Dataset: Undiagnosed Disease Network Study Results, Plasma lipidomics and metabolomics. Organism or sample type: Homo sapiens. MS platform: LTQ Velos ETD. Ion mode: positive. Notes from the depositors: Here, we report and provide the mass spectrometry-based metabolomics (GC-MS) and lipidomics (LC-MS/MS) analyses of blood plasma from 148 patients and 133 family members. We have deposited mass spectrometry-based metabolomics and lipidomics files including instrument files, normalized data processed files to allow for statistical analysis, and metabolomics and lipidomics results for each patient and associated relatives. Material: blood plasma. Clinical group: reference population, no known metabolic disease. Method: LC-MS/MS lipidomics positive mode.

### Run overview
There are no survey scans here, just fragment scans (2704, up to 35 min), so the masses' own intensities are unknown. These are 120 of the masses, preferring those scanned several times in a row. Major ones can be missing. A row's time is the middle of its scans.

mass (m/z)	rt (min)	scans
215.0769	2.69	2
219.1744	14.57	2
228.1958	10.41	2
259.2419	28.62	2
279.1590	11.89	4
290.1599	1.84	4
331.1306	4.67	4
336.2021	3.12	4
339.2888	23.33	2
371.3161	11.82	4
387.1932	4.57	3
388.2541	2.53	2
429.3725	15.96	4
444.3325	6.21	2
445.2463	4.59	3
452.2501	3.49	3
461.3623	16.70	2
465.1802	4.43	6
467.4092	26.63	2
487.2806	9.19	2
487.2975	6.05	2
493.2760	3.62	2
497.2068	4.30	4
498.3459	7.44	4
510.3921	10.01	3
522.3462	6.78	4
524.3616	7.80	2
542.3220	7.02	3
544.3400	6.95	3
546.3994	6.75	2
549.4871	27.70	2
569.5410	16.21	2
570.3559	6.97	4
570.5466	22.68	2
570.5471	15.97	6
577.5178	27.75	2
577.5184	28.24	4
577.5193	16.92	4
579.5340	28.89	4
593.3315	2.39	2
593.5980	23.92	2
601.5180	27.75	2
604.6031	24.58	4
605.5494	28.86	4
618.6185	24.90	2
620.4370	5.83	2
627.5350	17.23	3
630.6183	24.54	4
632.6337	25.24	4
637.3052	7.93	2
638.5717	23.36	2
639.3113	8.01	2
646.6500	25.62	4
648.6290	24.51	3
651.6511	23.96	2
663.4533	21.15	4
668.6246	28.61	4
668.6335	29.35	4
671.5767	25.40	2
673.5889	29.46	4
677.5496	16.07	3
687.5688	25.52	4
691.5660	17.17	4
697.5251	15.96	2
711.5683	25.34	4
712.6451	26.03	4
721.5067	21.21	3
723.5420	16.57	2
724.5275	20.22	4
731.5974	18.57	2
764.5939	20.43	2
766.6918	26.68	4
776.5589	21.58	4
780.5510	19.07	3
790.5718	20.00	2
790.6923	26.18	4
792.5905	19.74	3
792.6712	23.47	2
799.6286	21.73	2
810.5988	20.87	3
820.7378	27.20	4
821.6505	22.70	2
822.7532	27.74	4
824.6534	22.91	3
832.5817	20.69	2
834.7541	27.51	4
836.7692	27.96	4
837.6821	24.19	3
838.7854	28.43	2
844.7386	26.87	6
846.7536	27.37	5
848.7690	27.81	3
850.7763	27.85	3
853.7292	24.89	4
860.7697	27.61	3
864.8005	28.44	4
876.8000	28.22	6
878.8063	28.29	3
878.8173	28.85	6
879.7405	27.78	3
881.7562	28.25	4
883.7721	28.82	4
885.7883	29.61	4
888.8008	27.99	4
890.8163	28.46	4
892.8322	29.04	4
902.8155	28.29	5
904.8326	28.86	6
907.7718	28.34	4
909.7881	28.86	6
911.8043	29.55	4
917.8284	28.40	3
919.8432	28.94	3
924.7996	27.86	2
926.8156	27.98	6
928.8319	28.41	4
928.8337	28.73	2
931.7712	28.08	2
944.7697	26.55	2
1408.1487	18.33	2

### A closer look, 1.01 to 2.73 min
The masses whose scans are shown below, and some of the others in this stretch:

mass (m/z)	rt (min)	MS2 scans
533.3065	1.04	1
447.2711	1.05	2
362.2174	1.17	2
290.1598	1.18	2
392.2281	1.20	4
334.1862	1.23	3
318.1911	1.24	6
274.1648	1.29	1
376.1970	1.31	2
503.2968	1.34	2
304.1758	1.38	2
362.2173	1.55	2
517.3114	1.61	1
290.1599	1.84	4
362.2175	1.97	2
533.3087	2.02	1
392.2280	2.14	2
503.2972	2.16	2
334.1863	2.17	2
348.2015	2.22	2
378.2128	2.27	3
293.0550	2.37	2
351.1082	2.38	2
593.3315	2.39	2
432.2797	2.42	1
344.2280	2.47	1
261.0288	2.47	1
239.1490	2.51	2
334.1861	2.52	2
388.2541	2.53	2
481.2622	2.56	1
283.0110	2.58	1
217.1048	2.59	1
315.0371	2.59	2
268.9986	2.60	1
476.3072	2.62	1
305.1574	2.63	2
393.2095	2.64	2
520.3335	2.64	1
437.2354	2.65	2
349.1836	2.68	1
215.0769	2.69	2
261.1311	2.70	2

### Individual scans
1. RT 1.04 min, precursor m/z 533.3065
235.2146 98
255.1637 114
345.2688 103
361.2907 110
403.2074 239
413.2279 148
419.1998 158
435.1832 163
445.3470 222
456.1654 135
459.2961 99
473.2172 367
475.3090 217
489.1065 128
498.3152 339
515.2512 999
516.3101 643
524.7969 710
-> Best ion formula, uncertain: C28H46NaO8+. A better scan would help confirm this. Much of the strong signal is not assigned to this ion.

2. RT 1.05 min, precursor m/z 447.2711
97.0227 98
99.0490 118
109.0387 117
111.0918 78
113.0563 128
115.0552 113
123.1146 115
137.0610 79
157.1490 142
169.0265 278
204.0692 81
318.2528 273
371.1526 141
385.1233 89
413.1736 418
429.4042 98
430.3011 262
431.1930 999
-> Fragments with one fitting formula: 111.0918 C6H11N2+.

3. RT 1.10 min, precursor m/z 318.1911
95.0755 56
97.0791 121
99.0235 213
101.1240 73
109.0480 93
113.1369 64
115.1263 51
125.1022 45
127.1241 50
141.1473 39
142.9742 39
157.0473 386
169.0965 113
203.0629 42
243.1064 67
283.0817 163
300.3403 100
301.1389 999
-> Composition C15H28NO6+; not identified further. A better scan would help confirm this. Much of the strong signal is not assigned to this ion.

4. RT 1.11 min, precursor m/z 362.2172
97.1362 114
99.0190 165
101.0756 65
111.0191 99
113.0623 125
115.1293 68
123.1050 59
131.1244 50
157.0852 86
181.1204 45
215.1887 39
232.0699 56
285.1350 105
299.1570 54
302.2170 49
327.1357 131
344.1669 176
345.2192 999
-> Composition C17H32NO7+; not identified further. A better scan would help confirm this. Much of the strong signal is not assigned to this ion.

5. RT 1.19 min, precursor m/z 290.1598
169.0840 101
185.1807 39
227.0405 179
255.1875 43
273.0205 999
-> Composition C13H24NO6+; not identified further. A better scan would help confirm this. Much of the strong signal is not assigned to this ion.

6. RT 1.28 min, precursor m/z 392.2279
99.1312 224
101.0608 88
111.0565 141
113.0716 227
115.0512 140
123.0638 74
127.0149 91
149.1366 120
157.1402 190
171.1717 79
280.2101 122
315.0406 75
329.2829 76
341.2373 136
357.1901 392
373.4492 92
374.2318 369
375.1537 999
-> Mass differences fit H2O + NH3 to 357.1901. Fragments with one fitting formula: 113.0716 C5H9N2O+.

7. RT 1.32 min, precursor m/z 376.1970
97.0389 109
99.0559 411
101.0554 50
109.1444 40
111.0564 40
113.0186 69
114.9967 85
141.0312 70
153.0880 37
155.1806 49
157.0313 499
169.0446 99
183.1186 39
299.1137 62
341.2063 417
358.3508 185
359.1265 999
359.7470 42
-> Composition C17H30NO8+; not identified further. A better scan would help confirm this. Much of the strong signal is not assigned to this ion.

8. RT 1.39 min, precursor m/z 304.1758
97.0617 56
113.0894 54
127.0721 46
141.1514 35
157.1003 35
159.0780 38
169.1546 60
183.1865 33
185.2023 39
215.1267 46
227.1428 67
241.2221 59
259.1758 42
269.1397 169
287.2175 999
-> Best ion formula, uncertain: C14H26NO6+. A better scan would help confirm this. Much of the strong signal is not assigned to this ion.

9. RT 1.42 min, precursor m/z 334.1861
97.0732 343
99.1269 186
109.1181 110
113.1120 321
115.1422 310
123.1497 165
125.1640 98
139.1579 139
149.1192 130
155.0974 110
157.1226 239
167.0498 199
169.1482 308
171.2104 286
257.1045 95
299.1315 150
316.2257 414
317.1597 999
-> Mass differences fit NH3 to 317.1597. Fragments with one fitting formula: 157.1226 C9H17O2+.

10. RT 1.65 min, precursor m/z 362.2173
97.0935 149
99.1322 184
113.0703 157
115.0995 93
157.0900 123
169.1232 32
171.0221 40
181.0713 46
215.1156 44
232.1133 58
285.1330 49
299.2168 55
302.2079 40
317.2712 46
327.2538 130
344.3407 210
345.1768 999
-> Composition C17H32NO7+; not identified further. A better scan would help confirm this.

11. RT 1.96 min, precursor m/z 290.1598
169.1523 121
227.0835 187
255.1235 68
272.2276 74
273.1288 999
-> Composition C13H24NO6+; not identified further. A better scan would help confirm this. Much of the strong signal is not assigned to this ion.

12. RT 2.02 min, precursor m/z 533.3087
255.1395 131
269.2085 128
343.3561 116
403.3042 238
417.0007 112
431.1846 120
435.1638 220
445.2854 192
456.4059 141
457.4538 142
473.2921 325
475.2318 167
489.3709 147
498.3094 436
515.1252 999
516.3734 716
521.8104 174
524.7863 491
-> Best ion formula, uncertain: C28H46NaO8+. Much of the strong signal is not assigned to this ion.

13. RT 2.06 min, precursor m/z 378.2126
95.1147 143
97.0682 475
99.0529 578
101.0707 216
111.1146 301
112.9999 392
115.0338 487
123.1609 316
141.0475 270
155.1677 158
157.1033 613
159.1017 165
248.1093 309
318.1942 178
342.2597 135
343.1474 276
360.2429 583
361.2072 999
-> Fragments with one fitting formula: 159.1017 C8H15O3+, 101.0707 C4H9N2O+.

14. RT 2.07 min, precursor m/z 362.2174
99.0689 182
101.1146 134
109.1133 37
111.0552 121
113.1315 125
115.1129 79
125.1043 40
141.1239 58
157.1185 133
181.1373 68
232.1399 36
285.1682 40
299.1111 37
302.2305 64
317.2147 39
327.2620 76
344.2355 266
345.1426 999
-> Composition C17H32NO7+; not identified further. A better scan would help confirm this. Much of the strong signal is not assigned to this ion.

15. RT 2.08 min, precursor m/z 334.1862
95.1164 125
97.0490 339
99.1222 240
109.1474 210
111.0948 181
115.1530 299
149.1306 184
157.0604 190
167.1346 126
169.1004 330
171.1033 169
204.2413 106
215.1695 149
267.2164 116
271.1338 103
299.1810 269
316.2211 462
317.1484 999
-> Composition C15H28NO7+; not identified further. A better scan would help confirm this. Much of the strong signal is not assigned to this ion.

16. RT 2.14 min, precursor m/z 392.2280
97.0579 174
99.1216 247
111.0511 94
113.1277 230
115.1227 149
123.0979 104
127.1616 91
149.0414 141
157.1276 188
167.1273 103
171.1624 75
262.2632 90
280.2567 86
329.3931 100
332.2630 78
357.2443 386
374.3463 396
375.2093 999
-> Best ion formula, uncertain: C18H34NO8+. A better scan would help confirm this. Much of the strong signal is not assigned to this ion.

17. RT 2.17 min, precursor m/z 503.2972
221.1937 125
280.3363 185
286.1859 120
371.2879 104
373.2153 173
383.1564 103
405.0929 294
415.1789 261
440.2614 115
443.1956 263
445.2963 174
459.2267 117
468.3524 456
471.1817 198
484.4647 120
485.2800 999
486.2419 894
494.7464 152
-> Best ion formula, uncertain: C27H44NaO7+.

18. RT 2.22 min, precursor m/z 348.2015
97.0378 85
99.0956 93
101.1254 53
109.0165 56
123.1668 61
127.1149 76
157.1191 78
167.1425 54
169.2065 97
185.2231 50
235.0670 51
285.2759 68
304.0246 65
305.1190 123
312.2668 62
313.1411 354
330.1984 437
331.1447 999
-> Best ion formula, uncertain: C16H30NO7+. A better scan would help confirm this. Much of the strong signal is not assigned to this ion.

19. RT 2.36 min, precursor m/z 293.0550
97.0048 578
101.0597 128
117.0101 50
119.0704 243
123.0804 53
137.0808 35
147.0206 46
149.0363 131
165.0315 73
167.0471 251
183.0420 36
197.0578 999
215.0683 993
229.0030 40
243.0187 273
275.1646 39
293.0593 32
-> Reads as inorganic or metal-containing ion. A better scan would help confirm this. Estimated probability 0.78.

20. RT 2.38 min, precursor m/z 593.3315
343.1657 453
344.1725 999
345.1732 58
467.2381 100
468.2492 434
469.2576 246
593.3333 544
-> Likely formula C33H44N4O6 ([M+H]+, ion C33H45N4O6+). Estimated probability 0.74. Class: Tetrapyrroles and derivatives.
Assigned peaks:
  343.1657: C19H23N2O4+
  344.1725: C19H24N2O4+•
  468.2492: C26H34N3O5+
  593.3333: C33H45N4O6+ precursor
Ranked candidates for C33H44N4O6 [M+H]+:
  0.19 CCC1=C(C)C(Cc2[nH]c(C=C3N=C(CC4NC(=O)C(C)C4CC)C(C)=C3CCC(=O)O)c(CCC(=O)O)c2C)NC1=O (in silico)
  0.81 none of these

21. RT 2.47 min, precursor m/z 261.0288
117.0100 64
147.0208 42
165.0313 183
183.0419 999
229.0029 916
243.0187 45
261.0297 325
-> Reads as calcium adduct ion (CaC8H13O7+). Estimated probability 0.67.

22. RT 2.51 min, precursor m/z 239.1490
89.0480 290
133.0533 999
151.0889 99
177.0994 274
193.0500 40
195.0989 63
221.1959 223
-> Composition C10H23O6+; not identified further. A better scan would help confirm this. Much of the strong signal is not assigned to this ion.

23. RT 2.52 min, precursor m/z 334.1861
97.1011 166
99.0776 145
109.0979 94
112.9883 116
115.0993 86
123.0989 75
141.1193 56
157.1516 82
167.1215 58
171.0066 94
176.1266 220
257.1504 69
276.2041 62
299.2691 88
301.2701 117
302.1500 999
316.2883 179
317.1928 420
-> Composition C15H28NO7+; not identified further. A better scan would help confirm this. Much of the strong signal is not assigned to this ion.

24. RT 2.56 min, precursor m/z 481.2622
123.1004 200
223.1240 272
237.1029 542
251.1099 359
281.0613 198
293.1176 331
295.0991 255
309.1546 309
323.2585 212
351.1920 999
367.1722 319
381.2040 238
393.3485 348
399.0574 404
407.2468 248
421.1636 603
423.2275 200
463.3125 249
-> Composition C20H42NaO11+; not identified further. Another ion of the same compound would help confirm this.

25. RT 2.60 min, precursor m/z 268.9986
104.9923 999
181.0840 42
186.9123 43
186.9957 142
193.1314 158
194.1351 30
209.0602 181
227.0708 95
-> Best ion formula, uncertain: C10H7Cl2N4O+. A better scan would help confirm this. Much of the strong signal is not assigned to this ion.

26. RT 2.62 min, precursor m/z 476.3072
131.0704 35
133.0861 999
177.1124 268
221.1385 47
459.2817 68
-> Likely decaethylene glycol, OCCOCCOCCOCCOCCOCCOCCOCCOCCOCCO (C20H42O11, [M+NH4]+). Estimated probability 0.86.
Assigned peaks:
  133.0861: C6H13O3+ (*CCOCCOCCO)
  177.1124: C8H17O4+ (*CCOCCOCCOCCO)
  221.1385: C10H21O5+ (*CCOCCOCCOCCOCCO)
  459.2817: C20H43O11+ (NH3 lost)
Ranked candidates for C20H42O11 [M+NH4]+:
  0.86 decaethylene glycol, OCCOCCOCCOCCOCCOCCOCCOCCOCCOCCO
  0.14 none of these

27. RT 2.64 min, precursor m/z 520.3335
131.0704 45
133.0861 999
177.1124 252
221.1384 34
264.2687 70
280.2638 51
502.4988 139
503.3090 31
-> Likely undecaethylene glycol, OCCOCCOCCOCCOCCOCCOCCOCCOCCOCCOCCO (C22H46O12, [M+NH4]+). Estimated probability 0.85. Class: Organooxygen compounds.
Assigned peaks:
  131.0704: C6H11O3+
  133.0861: C6H13O3+ (*CCOCCOCCO)
  177.1124: C8H17O4+ (*CCOCCOCCOCCO)
  264.2687: C18H34N+
  280.2638: C18H34NO+
Ranked candidates for C22H46O12 [M+NH4]+:
  0.85 undecaethylene glycol, OCCOCCOCCOCCOCCOCCOCCOCCOCCOCCOCCO
  0.15 none of these

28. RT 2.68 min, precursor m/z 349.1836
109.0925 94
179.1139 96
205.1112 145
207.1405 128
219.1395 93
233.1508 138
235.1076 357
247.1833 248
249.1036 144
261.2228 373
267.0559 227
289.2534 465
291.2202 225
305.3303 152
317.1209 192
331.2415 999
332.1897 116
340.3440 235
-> Best ion formula, uncertain: C14H30NaO8+. Another ion of the same compound would help confirm this. Much of the strong signal is not assigned to this ion.

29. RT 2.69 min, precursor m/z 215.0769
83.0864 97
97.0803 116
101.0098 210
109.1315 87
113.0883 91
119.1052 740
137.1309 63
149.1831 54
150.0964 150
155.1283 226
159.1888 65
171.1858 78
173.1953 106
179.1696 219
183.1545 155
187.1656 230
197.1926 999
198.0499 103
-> Mass differences fit NH3 to 198.0499.

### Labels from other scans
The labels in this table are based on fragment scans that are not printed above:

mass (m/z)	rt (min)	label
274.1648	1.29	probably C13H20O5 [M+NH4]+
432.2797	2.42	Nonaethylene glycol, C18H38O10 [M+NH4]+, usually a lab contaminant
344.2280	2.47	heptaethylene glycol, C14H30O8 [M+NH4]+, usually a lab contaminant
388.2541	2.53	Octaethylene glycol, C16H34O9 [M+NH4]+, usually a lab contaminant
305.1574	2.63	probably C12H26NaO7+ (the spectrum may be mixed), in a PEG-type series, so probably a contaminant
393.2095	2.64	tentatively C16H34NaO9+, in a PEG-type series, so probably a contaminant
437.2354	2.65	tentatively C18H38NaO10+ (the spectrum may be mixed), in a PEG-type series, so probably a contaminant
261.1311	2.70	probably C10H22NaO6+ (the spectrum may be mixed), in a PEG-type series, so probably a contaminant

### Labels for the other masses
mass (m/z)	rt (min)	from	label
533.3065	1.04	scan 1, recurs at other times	tentatively C28H46NaO8+ (the spectrum may be mixed) (perhaps background, or a peak's tail)
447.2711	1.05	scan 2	unknown
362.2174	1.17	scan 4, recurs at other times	probably C17H32NO7+ (the spectrum may be mixed) (perhaps background, or a peak's tail)
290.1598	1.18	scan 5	probably C13H24NO6+ (the spectrum may be mixed)
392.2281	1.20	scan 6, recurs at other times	unknown (perhaps background, or a peak's tail)
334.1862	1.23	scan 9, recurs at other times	unknown (perhaps background, or a peak's tail)
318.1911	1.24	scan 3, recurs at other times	probably C15H28NO6+ (the spectrum may be mixed) (perhaps background, or a peak's tail)
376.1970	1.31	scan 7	probably C17H30NO8+ (the spectrum may be mixed)
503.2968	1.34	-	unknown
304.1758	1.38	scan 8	tentatively C14H26NO6+ (the spectrum may be mixed)
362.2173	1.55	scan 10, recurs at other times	probably C17H32NO7+ (perhaps background, or a peak's tail)
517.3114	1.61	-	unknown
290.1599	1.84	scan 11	probably C13H24NO6+ (the spectrum may be mixed)
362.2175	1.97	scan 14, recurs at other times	probably C17H32NO7+ (the spectrum may be mixed) (perhaps background, or a peak's tail)
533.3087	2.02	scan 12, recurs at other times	tentatively C28H46NaO8+ (the spectrum may be mixed) (perhaps background, or a peak's tail)
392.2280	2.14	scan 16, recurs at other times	tentatively C18H34NO8+ (the spectrum may be mixed) (perhaps background, or a peak's tail)
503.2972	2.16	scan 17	tentatively C27H44NaO7+
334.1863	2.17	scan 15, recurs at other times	probably C15H28NO7+ (the spectrum may be mixed) (perhaps background, or a peak's tail)
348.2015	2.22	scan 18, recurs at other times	tentatively C16H30NO7+ (the spectrum may be mixed) (perhaps background, or a peak's tail)
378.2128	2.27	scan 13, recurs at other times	unknown (perhaps background, or a peak's tail)
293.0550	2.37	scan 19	probably an inorganic or metal-containing ion
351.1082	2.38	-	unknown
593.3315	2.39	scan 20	probably C33H44N4O6 [M+H]+
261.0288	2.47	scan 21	probably a calcium adduct ion
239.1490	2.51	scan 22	probably C10H23O6+ (the spectrum may be mixed)
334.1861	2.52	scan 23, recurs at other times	probably C15H28NO7+ (the spectrum may be mixed) (perhaps background, or a peak's tail)
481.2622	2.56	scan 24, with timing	probably [M+Na]+ of the molecule that gives 476.3072 (likely decaethylene glycol), usually a lab contaminant
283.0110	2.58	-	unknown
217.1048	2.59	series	likely an ethoxylated polymer, in a series 44.026 Da apart in neutral mass
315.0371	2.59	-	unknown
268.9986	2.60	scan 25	tentatively C10H7Cl2N4O+ (the spectrum may be mixed)
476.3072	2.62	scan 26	likely decaethylene glycol, C20H42O11 [M+NH4]+, usually a lab contaminant
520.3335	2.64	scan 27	likely undecaethylene glycol, C22H46O12 [M+NH4]+, usually a lab contaminant
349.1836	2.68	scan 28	tentatively C14H30NaO8+ (the spectrum may be mixed), in a PEG-type series, so probably a contaminant
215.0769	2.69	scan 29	unknown

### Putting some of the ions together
- At 2.62 min, 2 masses probably come from one molecule, likely decaethylene glycol (C20H42O11), usually a lab contaminant: 476.3072 [M+NH4]+ and 481.2622 [M+Na]+.